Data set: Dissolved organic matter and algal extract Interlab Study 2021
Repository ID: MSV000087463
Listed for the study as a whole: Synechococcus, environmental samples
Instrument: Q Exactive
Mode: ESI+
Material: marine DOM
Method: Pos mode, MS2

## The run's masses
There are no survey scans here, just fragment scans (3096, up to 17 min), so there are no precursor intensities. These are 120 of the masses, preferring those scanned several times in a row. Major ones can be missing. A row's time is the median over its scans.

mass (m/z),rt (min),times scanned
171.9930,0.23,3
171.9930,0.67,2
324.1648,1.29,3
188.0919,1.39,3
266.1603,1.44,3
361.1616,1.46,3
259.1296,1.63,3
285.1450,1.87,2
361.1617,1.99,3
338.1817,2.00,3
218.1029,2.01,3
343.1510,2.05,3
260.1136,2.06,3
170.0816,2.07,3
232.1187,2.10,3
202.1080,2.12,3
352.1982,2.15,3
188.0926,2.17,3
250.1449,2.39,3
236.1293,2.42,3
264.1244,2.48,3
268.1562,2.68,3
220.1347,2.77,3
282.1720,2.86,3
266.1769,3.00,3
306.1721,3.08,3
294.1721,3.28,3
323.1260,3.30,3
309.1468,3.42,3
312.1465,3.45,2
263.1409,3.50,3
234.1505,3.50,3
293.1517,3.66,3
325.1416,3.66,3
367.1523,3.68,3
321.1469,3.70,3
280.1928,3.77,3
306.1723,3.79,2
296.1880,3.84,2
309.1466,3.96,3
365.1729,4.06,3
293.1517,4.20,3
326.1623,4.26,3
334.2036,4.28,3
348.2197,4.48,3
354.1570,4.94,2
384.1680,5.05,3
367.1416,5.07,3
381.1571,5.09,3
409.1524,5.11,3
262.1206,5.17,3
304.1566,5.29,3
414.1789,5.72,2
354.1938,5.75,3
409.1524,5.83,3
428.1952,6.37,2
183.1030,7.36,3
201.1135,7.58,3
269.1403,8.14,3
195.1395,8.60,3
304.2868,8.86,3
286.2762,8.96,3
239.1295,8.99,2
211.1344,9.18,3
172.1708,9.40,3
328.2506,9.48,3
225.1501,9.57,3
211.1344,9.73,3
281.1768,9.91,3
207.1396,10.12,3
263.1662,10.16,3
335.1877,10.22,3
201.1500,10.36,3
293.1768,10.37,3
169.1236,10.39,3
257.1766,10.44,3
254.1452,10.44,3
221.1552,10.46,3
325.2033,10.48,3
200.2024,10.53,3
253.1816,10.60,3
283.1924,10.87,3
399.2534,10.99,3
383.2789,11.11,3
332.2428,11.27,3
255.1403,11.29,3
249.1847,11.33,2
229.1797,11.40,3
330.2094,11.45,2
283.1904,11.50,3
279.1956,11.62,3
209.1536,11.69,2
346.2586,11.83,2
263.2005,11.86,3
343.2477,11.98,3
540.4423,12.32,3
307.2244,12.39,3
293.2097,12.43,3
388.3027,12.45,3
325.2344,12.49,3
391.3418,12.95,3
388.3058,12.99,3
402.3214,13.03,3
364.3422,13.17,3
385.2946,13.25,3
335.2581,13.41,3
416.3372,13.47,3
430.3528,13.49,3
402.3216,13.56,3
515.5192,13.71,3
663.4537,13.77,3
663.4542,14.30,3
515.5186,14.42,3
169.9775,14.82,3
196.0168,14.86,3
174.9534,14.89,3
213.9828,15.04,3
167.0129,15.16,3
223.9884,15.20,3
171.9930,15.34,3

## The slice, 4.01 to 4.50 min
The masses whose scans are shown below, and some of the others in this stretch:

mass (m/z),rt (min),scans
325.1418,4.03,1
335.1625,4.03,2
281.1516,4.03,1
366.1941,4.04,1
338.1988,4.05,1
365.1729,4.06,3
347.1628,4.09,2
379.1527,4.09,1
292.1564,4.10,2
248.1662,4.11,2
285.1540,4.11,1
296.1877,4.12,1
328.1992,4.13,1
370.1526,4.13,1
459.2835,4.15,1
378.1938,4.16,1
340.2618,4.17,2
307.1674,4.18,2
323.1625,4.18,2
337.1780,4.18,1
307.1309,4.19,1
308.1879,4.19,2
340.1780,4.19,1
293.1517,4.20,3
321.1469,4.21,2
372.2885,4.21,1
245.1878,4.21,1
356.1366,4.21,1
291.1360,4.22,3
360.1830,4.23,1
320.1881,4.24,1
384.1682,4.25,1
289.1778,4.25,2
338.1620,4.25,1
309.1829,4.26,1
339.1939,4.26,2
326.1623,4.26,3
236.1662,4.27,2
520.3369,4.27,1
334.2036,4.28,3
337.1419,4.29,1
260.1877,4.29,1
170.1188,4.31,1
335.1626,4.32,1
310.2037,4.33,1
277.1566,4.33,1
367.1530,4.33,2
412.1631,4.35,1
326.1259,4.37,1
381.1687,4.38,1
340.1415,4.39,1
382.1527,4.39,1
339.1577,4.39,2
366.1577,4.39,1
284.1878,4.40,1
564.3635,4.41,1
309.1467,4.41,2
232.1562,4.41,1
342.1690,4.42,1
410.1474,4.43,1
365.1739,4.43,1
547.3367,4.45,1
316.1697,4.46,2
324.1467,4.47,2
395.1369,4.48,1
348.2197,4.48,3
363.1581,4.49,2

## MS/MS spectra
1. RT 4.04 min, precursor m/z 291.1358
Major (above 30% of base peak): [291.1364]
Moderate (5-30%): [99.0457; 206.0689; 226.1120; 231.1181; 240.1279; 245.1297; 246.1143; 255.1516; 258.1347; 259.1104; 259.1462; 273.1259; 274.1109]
Composition C15H19N2O4+; not identified further. (p = 0.99).
Fragment ions: m/z 291.1364 C15H19N2O4+ (precursor); m/z 274.1109 C15H16NO4+ (loss of NH3); m/z 273.1259 C15H17N2O3+ (loss of H2O); m/z 259.1104 C14H15N2O3+ (loss of CH4O); m/z 246.1143 C14H16NO3+ (loss of CH3NO); m/z 226.1120 C14H14N2O+•; m/z 99.0457 C5H7O2+ (loss of C10H12N2O2)

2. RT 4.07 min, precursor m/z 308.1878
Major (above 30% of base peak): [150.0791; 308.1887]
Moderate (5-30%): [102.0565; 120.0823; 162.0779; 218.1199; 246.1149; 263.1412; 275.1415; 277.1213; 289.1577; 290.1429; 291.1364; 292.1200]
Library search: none. No confident formula. Small ions: 150.0791 C6H8N5+, 120.0823 C8H10N+, 102.0565 C4H8NO2+. Commonly read as 120.0823 (phenylalanine immonium), though other structures fit.

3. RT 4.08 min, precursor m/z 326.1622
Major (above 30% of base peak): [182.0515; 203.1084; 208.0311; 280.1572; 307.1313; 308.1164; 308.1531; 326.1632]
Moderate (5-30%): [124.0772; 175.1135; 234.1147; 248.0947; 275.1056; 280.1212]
C16H24NO6+; most likely C16H23NO6 as [M+H]+. No structure assigned. (p = 0.73).
Fragment ions: m/z 326.1632 C16H24NO6+ (precursor); m/z 308.1531 C16H22NO5+ (loss of H2O); m/z 280.1572 C15H22NO4+ (loss of CH2O2); m/z 280.1212 C14H18NO5+ (loss of C2H6O); m/z 248.0947 C13H14NO4+; m/z 234.1147 C13H16NO3+ (loss of C3H8O3); m/z 203.1084 C13H15O2+ (loss of C3H9NO4); m/z 175.1135 C12H15O+ (loss of C4H9NO5); m/z 124.0772 C7H10NO+

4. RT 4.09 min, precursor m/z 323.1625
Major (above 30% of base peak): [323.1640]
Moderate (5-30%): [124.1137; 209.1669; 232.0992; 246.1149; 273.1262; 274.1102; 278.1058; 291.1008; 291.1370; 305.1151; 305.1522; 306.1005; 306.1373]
Tentative composition C16H23N2O5+. (p = 0.81).
Fragment ions: m/z 323.1640 C16H23N2O5+ (precursor); m/z 306.1373 C16H20NO5+ (loss of NH3); m/z 305.1522 C16H21N2O4+ (loss of H2O); m/z 291.1370 C15H19N2O4+ (loss of CH4O); m/z 278.1058 C14H16NO5+ (loss of C2H7N); m/z 274.1102 C15H16NO4+; m/z 273.1262 C15H17N2O3+; m/z 246.1149 C14H16NO3+ (loss of C2H7NO2); m/z 232.0992 C13H14NO3+ (loss of C3H9NO2); m/z 209.1669 C12H21N2O+ (loss of C4H2O4); m/z 124.1137 C8H14N+ (loss of C8H9NO5)

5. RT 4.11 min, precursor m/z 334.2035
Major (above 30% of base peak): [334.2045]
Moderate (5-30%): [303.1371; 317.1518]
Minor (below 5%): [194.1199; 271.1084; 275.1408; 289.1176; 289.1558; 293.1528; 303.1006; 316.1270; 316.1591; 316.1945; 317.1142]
Tentative composition C19H28NO4+. This scan alone may not settle the call.

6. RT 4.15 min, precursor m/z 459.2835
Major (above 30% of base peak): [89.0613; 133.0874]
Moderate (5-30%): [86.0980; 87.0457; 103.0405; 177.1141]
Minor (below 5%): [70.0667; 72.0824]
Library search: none. No confident formula. Small ions: 103.0405 C4H7O3+, 89.0613 C4H9O2+, 87.0457 C4H7O2+, 86.0980 C5H12N+. Commonly read as 89.0613 (polyethylene glycol unit), though other structures fit.

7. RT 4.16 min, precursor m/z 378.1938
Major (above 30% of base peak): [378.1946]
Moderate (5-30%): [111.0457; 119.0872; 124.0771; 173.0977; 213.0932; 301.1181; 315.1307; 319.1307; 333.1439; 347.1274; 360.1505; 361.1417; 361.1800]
Tentative composition C20H28NO6+. This ion alone may not settle the call. (p = 0.77).
Fragment ions: m/z 378.1946 C20H28NO6+ (precursor); m/z 213.0932 C14H13O2+ (loss of C6H15NO4); m/z 173.0977 C12H13O+; m/z 124.0771 C7H10NO+; m/z 119.0872 C9H11+; m/z 111.0457 C6H7O2+

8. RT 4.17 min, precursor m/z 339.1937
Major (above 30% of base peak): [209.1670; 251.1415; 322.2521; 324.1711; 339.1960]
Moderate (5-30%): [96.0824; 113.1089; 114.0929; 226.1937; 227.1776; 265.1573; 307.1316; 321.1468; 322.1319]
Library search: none. No confident formula. Small ions: 114.0929 C6H12NO+, 113.1089 C6H13N2+, 96.0824 C6H10N+.

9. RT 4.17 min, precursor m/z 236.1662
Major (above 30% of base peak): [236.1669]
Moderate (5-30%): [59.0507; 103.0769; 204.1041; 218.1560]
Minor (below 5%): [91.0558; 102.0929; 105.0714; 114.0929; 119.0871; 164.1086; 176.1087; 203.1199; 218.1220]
Composition C14H22NO2+; not identified further. (p = 0.99).
Fragment ions: m/z 236.1669 C14H22NO2+ (precursor); m/z 218.1560 C14H20NO+ (loss of H2O); m/z 176.1087 C11H14NO+ (loss of C3H8O); m/z 164.1086 C10H14NO+ (loss of C4H8O); m/z 119.0871 C9H11+ (loss of C5H11NO2); m/z 114.0929 C6H12NO+ (loss of C8H10O); m/z 105.0714 C8H9+ (loss of C6H13NO2); m/z 103.0769 C5H11O2+ (loss of C9H11N); m/z 102.0929 C5H12NO+ (loss of C9H10O); m/z 91.0558 C7H7+ (loss of C7H15NO2); m/z 59.0507 C3H7O+ (loss of C11H15NO)

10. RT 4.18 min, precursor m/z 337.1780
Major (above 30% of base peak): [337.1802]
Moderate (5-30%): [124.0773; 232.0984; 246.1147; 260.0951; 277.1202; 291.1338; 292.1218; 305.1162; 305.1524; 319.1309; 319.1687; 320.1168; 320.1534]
Tentative composition C17H25N2O5+. (p = 0.72).
Fragment ions: m/z 337.1802 C17H25N2O5+ (precursor); m/z 320.1534 C17H22NO5+ (loss of NH3); m/z 319.1687 C17H23N2O4+ (loss of H2O); m/z 305.1524 C16H21N2O4+ (loss of CH4O); m/z 292.1218 C15H18NO5+ (loss of C2H7N); m/z 277.1202 C14H17N2O4+ (loss of C3H8O); m/z 260.0951 C14H14NO4+; m/z 246.1147 C14H16NO3+ (loss of C3H9NO2); m/z 232.0984 C13H14NO3+ (loss of C4H11NO2); m/z 124.0773 C7H10NO+

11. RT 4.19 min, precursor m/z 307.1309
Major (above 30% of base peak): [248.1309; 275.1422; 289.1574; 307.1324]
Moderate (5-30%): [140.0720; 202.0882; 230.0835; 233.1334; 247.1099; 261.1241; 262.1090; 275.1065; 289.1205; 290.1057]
Tentative composition C15H19N2O5+. This ion alone may not settle the call. (p = 0.65).
Fragment ions: m/z 307.1324 C15H19N2O5+ (precursor); m/z 290.1057 C15H16NO5+ (loss of NH3); m/z 289.1205 C15H17N2O4+ (loss of H2O); m/z 275.1065 C14H15N2O4+ (loss of CH4O); m/z 262.1090 C14H16NO4+ (loss of CH3NO); m/z 248.1309 C14H18NO3+ (loss of CHNO2); m/z 247.1099 C13H15N2O3+ (loss of C2H4O2); m/z 230.0835 C13H12NO3+ (loss of C2H7NO2); m/z 202.0882 C12H12NO2+ (loss of C3H7NO3); m/z 140.0720 C7H10NO2+ (loss of C8H9NO3)

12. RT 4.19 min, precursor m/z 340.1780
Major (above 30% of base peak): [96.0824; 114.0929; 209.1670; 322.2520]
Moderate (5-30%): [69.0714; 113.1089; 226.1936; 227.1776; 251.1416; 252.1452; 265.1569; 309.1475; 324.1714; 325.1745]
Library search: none. No confident formula. Small ions: 114.0929 C6H12NO+, 113.1089 C6H13N2+, 96.0824 C6H10N+, 69.0714 C5H9+.

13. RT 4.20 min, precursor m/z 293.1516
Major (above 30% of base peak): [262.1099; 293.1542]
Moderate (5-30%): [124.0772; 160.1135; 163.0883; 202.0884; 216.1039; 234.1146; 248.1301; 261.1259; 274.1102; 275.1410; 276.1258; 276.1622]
C15H21N2O4+; most likely C15H20N2O4 as [M+H]+. No structure assigned. (p = 0.85).
Fragment ions: m/z 293.1542 C15H21N2O4+ (precursor); m/z 276.1258 C15H18NO4+ (loss of NH3); m/z 275.1410 C15H19N2O3+ (loss of H2O); m/z 262.1099 C14H16NO4+ (loss of CH5N); m/z 261.1259 C14H17N2O3+ (loss of CH4O); m/z 248.1301 C14H18NO3+ (loss of CH3NO); m/z 234.1146 C13H16NO3+ (loss of C2H5NO); m/z 216.1039 C13H14NO2+ (loss of C2H7NO2); m/z 202.0884 C12H12NO2+ (loss of C3H9NO2); m/z 163.0883 C9H11N2O+ (loss of C6H10O3); m/z 160.1135 C11H14N+ (loss of C4H7NO4); m/z 124.0772 C7H10NO+ (loss of C8H11NO3)
Possible structures for C15H20N2O4 [M+H]+ (probability): Epiderstatin, CC1CC(C)C(O)=NC1=CC(=O)CC1CC(=O)N=C(O)C1, p=0.14; Bripiodionen, CC(C)C1OC(=C2C(=O)C(CC(N)=O)N=C2O)C=CC1C, p=0.10; other, p=0.76

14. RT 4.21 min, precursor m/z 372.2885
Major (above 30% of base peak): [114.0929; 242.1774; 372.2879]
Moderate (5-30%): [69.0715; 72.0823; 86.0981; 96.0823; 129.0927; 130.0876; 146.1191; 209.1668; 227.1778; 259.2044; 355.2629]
C19H38N3O4+; most likely C19H37N3O4 as [M+H]+. No structure assigned. (p = 0.98).
Fragment ions: m/z 372.2879 C19H38N3O4+ (precursor); m/z 355.2629 C19H35N2O4+ (loss of NH3); m/z 259.2044 C13H27N2O3+ (loss of C6H11NO); m/z 242.1774 C13H24NO3+ (loss of C6H14N2O); m/z 227.1778 C12H23N2O2+ (loss of C7H15NO2); m/z 209.1668 C12H21N2O+ (loss of C7H17NO3); m/z 146.1191 C7H16NO2+; m/z 130.0876 C6H12NO2+; m/z 129.0927 C7H13O2+; m/z 114.0929 C6H12NO+; m/z 96.0823 C6H10N+; m/z 86.0981 C5H12N+; m/z 72.0823 C4H10N+; m/z 69.0715 C5H9+

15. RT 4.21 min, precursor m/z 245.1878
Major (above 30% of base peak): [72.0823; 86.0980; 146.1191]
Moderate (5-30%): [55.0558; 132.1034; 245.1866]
C12H25N2O3+; most likely C12H24N2O3 as [M+H]+. No structure assigned. (p = 1.00). Likely class: Carboxylic acids and derivatives.
Fragment ions: m/z 245.1866 C12H25N2O3+ (precursor); m/z 146.1191 C7H16NO2+ (loss of C5H9NO); m/z 132.1034 C6H14NO2+ (loss of C6H11NO); m/z 86.0980 C5H12N+ (loss of C7H13NO3); m/z 72.0823 C4H10N+ (loss of C8H15NO3); m/z 55.0558 C4H7+ (loss of C8H18N2O3)

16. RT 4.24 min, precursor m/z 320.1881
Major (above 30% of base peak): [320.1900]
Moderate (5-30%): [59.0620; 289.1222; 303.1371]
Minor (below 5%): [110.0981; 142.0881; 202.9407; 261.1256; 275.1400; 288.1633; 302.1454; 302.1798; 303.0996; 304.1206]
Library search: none. No confident formula. Neutral losses: H2O to 302.1798, CH4O to 288.1633. Small ions: 142.0881 C7H12NO2+, 110.0981 C7H12N+.

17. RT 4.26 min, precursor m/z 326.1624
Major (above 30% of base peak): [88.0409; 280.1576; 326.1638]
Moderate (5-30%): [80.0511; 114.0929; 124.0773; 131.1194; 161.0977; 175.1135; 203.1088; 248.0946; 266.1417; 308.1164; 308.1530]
C16H24NO6+; most likely C16H23NO6 as [M+H]+. No structure assigned. (p = 0.83).
Fragment ions: m/z 326.1638 C16H24NO6+ (precursor); m/z 308.1530 C16H22NO5+ (loss of H2O); m/z 280.1576 C15H22NO4+ (loss of CH2O2); m/z 266.1417 C14H20NO4+ (loss of C2H4O2); m/z 248.0946 C13H14NO4+; m/z 203.1088 C13H15O2+ (loss of C3H9NO4); m/z 175.1135 C12H15O+ (loss of C4H9NO5); m/z 161.0977 C11H13O+ (loss of C5H11NO5); m/z 124.0773 C7H10NO+; m/z 114.0929 C6H12NO+; m/z 88.0409 C3H6NO2+; m/z 80.0511 C5H6N+

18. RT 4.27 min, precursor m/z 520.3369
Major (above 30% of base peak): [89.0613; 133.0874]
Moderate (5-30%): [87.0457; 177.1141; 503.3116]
undecaethylene glycol, C22H46O12, [M+NH4]+, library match (level 2). SMILES OCCOCCOCCOCCOCCOCCOCCOCCOCCOCCOCCO. Class: Organic oxygen compounds > Organooxygen compounds.
Fragment ions: m/z 503.3116 C22H47O12+ (loss of NH3); m/z 177.1141 C8H17O4+ (*CCOCCOCCOCCO); m/z 89.0613 C4H9O2+ (*CCOCCO); m/z 87.0457 C4H7O2+

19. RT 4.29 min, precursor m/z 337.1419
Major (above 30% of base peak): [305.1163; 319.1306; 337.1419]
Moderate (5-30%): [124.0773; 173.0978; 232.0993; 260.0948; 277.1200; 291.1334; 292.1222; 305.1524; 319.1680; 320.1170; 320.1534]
Composition C16H21N2O6+; not identified further. (p = 0.95).
Fragment ions: m/z 337.1419 C16H21N2O6+ (precursor); m/z 320.1170 C16H18NO6+ (loss of NH3); m/z 305.1163 C15H17N2O5+ (loss of CH4O); m/z 292.1222 C15H18NO5+ (loss of CH3NO); m/z 277.1200 C14H17N2O4+ (loss of C2H4O2); m/z 260.0948 C14H14NO4+ (loss of C2H7NO2); m/z 232.0993 C13H14NO3+ (loss of C3H7NO3); m/z 173.0978 C12H13O+ (loss of C4H8N2O5); m/z 124.0773 C7H10NO+

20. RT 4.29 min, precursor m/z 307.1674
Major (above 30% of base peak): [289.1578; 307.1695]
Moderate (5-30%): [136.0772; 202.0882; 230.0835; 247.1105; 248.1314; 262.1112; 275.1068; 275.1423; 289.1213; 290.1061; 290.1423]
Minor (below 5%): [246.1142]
Composition C16H23N2O4+; not identified further. (p = 0.97).
Fragment ions: m/z 307.1695 C16H23N2O4+ (precursor); m/z 290.1423 C16H20NO4+ (loss of NH3); m/z 289.1578 C16H21N2O3+ (loss of H2O); m/z 275.1423 C15H19N2O3+ (loss of CH4O); m/z 262.1112 C14H16NO4+ (loss of C2H7N); m/z 248.1314 C14H18NO3+ (loss of C2H5NO); m/z 247.1105 C13H15N2O3+ (loss of C3H8O); m/z 246.1142 C14H16NO3+ (loss of C2H7NO); m/z 230.0835 C13H12NO3+; m/z 202.0882 C12H12NO2+ (loss of C4H11NO2); m/z 136.0772 C8H10NO+ (loss of C8H13NO3)

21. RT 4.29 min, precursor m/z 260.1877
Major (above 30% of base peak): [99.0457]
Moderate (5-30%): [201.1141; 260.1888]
Composition C13H26NO4+; not identified further. (p = 1.00).
Fragment ions: m/z 260.1888 C13H26NO4+ (precursor); m/z 201.1141 C10H17O4+ (loss of C3H9N); m/z 99.0457 C5H7O2+ (loss of C8H19NO2)
Possible structures for C13H26NO4 [M]+ (probability): [4-carboxy-3-(3-methylbutanoyloxy)butyl]-trimethylazanium, CC(C)CC(=O)OC(CC[N+](C)(C)C)CC(=O)O, p=0.09; (4-carboxy-3-pentanoyloxybutyl)-trimethylazanium, CCCCC(=O)OC(CC[N+](C)(C)C)CC(=O)O, p=0.05; other, p=0.86

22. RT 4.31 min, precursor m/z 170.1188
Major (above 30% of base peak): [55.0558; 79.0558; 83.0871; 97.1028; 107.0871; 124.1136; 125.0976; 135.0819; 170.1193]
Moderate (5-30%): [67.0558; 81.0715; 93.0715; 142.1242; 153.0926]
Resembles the [M+H-H2O]+ spectrum of Azelaic acid (O=C(O)CCCCCCCC(=O)O, m/z 171.1016); the precursor differs by +HN -O. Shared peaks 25, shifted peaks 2. That gives C9H16NO2+. Treat the relationship as a lead only.
Fragment ions: m/z 170.1193 C9H16NO2+ (precursor); m/z 153.0926 C9H13O2+ (loss of NH3); m/z 125.0976 C8H13O+ (loss of CH3NO); m/z 124.1136 C8H14N+ (loss of CH2O2); m/z 107.0871 C8H11+ (loss of CH5NO2); m/z 97.1028 C7H13+ (loss of C2H3NO2); m/z 93.0715 C7H9+ (loss of C2H7NO2); m/z 83.0871 C6H11+ (loss of C3H5NO2); m/z 81.0715 C6H9+ (loss of C3H7NO2); m/z 79.0558 C6H7+ (loss of C3H9NO2); m/z 67.0558 C5H7+ (loss of C4H9NO2); m/z 55.0558 C4H7+ (loss of C5H9NO2)

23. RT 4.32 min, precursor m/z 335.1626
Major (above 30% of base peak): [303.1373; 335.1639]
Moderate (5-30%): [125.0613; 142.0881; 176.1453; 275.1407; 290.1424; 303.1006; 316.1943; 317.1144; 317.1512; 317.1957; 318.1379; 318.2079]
Tentative composition C17H23N2O5+. This scan alone may not settle the call. (p = 0.88).
Fragment ions: m/z 335.1639 C17H23N2O5+ (precursor); m/z 318.1379 C17H20NO5+ (loss of NH3); m/z 303.1373 C16H19N2O4+ (loss of CH4O); m/z 290.1424 C16H20NO4+ (loss of CH3NO); m/z 275.1407 C15H19N2O3+ (loss of C2H4O2); m/z 176.1453 C12H18N+ (loss of C5H5NO5); m/z 142.0881 C7H12NO2+ (loss of C10H11NO3); m/z 125.0613 C7H9O2+

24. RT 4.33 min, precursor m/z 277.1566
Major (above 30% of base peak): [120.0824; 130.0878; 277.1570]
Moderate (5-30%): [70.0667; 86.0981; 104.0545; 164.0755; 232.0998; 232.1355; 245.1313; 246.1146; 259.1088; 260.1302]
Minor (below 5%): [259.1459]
C15H21N2O3+; most likely C15H20N2O3 as [M+H]+. No structure assigned. (p = 0.95). Likely class: Carboxylic acids and derivatives.
Fragment ions: m/z 277.1570 C15H21N2O3+ (precursor); m/z 260.1302 C15H18NO3+ (loss of NH3); m/z 259.1459 C15H19N2O2+ (loss of H2O); m/z 246.1146 C14H16NO3+ (loss of CH5N); m/z 245.1313 C14H17N2O2+ (loss of CH4O); m/z 232.1355 C14H18NO2+ (loss of CH3NO); m/z 232.0998 C13H14NO3+ (loss of C2H7N); m/z 130.0878 C6H12NO2+ (loss of C9H9NO); m/z 120.0824 C8H10N+ (loss of C7H11NO3); m/z 86.0981 C5H12N+ (loss of C10H9NO3); m/z 70.0667 C4H8N+

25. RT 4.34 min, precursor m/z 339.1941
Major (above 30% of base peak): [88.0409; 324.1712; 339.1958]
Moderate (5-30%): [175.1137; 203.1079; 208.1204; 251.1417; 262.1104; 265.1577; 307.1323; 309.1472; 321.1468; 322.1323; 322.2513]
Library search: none. Candidate ion formulas, none certain: C17H27N2O5+ 0.77. If right, neutral C17H26N2O5, [M+H]+. Assuming C17H27N2O5+: fragment formulas: 309.1472 C15H21N2O5+, 265.1577 C14H21N2O3+, 262.1104 C14H16NO4+, 251.1417 C13H19N2O3+, 208.1204 C8H18NO5+, 203.1079 C13H15O2+, 175.1137 C12H15O+, 88.0409 C3H6NO2+.

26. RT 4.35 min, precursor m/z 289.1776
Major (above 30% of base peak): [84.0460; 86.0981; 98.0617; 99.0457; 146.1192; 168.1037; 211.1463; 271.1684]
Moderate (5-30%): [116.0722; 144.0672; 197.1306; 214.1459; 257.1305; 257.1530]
C13H25N2O5+; most likely C13H24N2O5 as [M+H]+. No structure assigned. (p = 0.94). Likely class: Carboxylic acids and derivatives.
Fragment ions: m/z 271.1684 C13H23N2O4+ (loss of H2O); m/z 257.1530 C12H21N2O4+ (loss of CH4O); m/z 214.1459 C11H20NO3+ (loss of C2H5NO2); m/z 211.1463 C11H19N2O2+ (loss of C2H6O3); m/z 197.1306 C10H17N2O2+ (loss of C3H8O3); m/z 168.1037 C9H14NO2+ (loss of C4H11NO3); m/z 146.1192 C7H16NO2+ (loss of C6H9NO3); m/z 144.0672 C6H10NO3+ (loss of C7H15NO2); m/z 116.0722 C5H10NO2+ (loss of C8H15NO3); m/z 99.0457 C5H7O2+ (loss of C8H18N2O3); m/z 98.0617 C5H8NO+ (loss of C8H17NO4); m/z 86.0981 C5H12N+; m/z 84.0460 C4H6NO+

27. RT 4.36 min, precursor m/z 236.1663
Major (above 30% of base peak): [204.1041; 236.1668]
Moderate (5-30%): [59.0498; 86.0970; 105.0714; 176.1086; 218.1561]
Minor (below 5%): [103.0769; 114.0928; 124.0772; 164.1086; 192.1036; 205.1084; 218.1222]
Composition C14H22NO2+; not identified further. (p = 0.99).
Fragment ions: m/z 236.1668 C14H22NO2+ (precursor); m/z 218.1561 C14H20NO+ (loss of H2O); m/z 192.1036 C11H14NO2+ (loss of C3H8); m/z 176.1086 C11H14NO+ (loss of C3H8O); m/z 164.1086 C10H14NO+ (loss of C4H8O); m/z 124.0772 C7H10NO+ (loss of C7H12O); m/z 114.0928 C6H12NO+ (loss of C8H10O); m/z 105.0714 C8H9+ (loss of C6H13NO2); m/z 103.0769 C5H11O2+ (loss of C9H11N); m/z 86.0970 C5H12N+ (loss of C9H10O2); m/z 59.0498 C3H7O+ (loss of C11H15NO)

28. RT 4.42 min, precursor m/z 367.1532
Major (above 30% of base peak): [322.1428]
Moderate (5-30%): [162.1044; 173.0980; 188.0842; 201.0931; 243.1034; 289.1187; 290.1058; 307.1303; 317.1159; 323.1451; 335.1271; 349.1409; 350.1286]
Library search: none. No confident formula. Neutral losses: NH3 to 350.1286, CH4O to 335.1271. Small ions: 162.1044 C9H12N3+.

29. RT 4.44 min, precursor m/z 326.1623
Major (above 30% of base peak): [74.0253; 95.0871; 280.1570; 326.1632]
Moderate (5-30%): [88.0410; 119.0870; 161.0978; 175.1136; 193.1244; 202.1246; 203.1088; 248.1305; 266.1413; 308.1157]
Level 3: related to the [M+H]+ ion of 3-Pyrrolidineacetic acid, 2-carboxy-4-[(1Z,3E,5R)-5-carboxy-1-methyl-1,3-hexadien-1-yl]-, (2S,3S,4S)-, CC(=CC=CC(C)C(=O)O)C1CNC(C(=O)O)C1CC(=O)O, with +CH2 (+14.0157 Da). 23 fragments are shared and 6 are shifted. Likely C16H23NO6, observed as [M+H]+. The scaffold is a hypothesis.
Fragment ions: m/z 326.1632 C16H24NO6+ (precursor); m/z 280.1570 C15H22NO4+ (loss of CH2O2); m/z 266.1413 C14H20NO4+ (loss of C2H4O2); m/z 248.1305 C14H18NO3+ (loss of C2H6O3); m/z 203.1088 C13H15O2+ (loss of C3H9NO4); m/z 202.1246 C13H16NO+ (loss of C3H8O5); m/z 193.1244 C12H17O2+ (loss of C4H7NO4); m/z 175.1136 C12H15O+ (loss of C4H9NO5); m/z 161.0978 C11H13O+ (loss of C5H11NO5); m/z 119.0870 C9H11+; m/z 95.0871 C7H11+; m/z 88.0410 C3H6NO2+

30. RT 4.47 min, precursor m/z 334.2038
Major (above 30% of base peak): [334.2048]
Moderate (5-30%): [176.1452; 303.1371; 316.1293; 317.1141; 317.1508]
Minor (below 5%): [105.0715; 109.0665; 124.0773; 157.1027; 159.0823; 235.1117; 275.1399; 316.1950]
Tentative composition C19H28NO4+. (p = 0.85).
Fragment ions: m/z 334.2048 C19H28NO4+ (precursor); m/z 316.1950 C19H26NO3+ (loss of H2O); m/z 176.1452 C12H18N+ (loss of C7H10O4); m/z 159.0823 C11H11O+ (loss of C8H17NO3); m/z 157.1027 C12H13+ (loss of C7H15NO4); m/z 109.0665 C7H9O+; m/z 105.0715 C8H9+

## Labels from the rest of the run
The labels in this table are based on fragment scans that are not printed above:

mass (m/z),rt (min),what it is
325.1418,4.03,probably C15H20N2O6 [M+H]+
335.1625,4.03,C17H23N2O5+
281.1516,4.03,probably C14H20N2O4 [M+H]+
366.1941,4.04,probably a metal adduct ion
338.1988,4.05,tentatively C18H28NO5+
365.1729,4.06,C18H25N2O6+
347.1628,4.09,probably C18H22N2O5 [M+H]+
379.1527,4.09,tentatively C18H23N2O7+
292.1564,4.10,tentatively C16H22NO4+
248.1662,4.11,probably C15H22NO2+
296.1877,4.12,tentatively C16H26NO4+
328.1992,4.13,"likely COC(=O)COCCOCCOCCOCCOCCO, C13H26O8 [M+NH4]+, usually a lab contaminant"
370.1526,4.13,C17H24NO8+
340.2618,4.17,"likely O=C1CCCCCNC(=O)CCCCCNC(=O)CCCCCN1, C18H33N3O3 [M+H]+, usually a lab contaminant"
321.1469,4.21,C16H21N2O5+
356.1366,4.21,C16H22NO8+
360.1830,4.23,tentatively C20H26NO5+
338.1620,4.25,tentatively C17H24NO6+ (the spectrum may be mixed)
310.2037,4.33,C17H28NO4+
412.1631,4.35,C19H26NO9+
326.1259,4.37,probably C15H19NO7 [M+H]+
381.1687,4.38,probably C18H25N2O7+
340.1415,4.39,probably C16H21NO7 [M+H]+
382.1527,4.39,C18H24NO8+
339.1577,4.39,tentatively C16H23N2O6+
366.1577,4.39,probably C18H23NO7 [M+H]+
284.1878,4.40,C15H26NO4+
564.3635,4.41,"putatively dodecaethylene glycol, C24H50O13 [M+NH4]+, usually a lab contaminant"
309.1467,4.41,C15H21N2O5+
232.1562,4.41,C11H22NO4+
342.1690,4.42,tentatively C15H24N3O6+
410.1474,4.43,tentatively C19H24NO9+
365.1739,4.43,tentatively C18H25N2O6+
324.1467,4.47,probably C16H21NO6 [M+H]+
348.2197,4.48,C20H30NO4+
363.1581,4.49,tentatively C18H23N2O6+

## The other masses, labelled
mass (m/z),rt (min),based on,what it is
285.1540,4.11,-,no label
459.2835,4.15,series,"probably a PEG-type polymer or detergent, in a series with steps of C2H4O"
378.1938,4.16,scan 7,tentatively C20H28NO6+
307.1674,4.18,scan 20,C16H23N2O4+
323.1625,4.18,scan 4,tentatively C16H23N2O5+
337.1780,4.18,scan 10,tentatively C17H25N2O5+
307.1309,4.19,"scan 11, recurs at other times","tentatively C15H19N2O5+ (perhaps background, or a peak's tail)"
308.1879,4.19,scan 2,no label
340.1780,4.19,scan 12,no label
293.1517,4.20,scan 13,probably C15H20N2O4 [M+H]+
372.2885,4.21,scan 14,probably C19H37N3O4 [M+H]+
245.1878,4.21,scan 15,probably C12H24N2O3 [M+H]+
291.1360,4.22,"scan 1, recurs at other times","C15H19N2O4+ (perhaps background, or a peak's tail)"
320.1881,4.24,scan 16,no label
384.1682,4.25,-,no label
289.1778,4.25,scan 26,probably C13H24N2O5 [M+H]+
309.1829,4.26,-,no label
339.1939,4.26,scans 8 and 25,no label
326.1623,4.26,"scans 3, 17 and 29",probably C16H23NO6 [M+H]+
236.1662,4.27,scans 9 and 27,C14H22NO2+
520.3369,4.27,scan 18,"putatively undecaethylene glycol, C22H46O12 [M+NH4]+, usually a lab contaminant"
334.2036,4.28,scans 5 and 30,tentatively C19H28NO4+
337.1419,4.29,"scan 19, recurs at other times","C16H21N2O6+ (perhaps background, or a peak's tail)"
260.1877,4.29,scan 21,C13H26NO4+
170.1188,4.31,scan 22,C9H16NO2+
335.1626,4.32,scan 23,tentatively C17H23N2O5+
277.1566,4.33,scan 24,probably C15H20N2O3 [M+H]+
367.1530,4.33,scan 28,no label
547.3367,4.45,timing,"probably [M+H]+ of the molecule that gives 564.3635 (putatively dodecaethylene glycol), usually a lab contaminant"
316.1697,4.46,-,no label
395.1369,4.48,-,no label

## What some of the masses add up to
- At 4.41 min, 2 masses probably come from one molecule, putatively dodecaethylene glycol (C24H50O13), usually a lab contaminant: 564.3635 [M+NH4]+ and 547.3367 [M+H]+.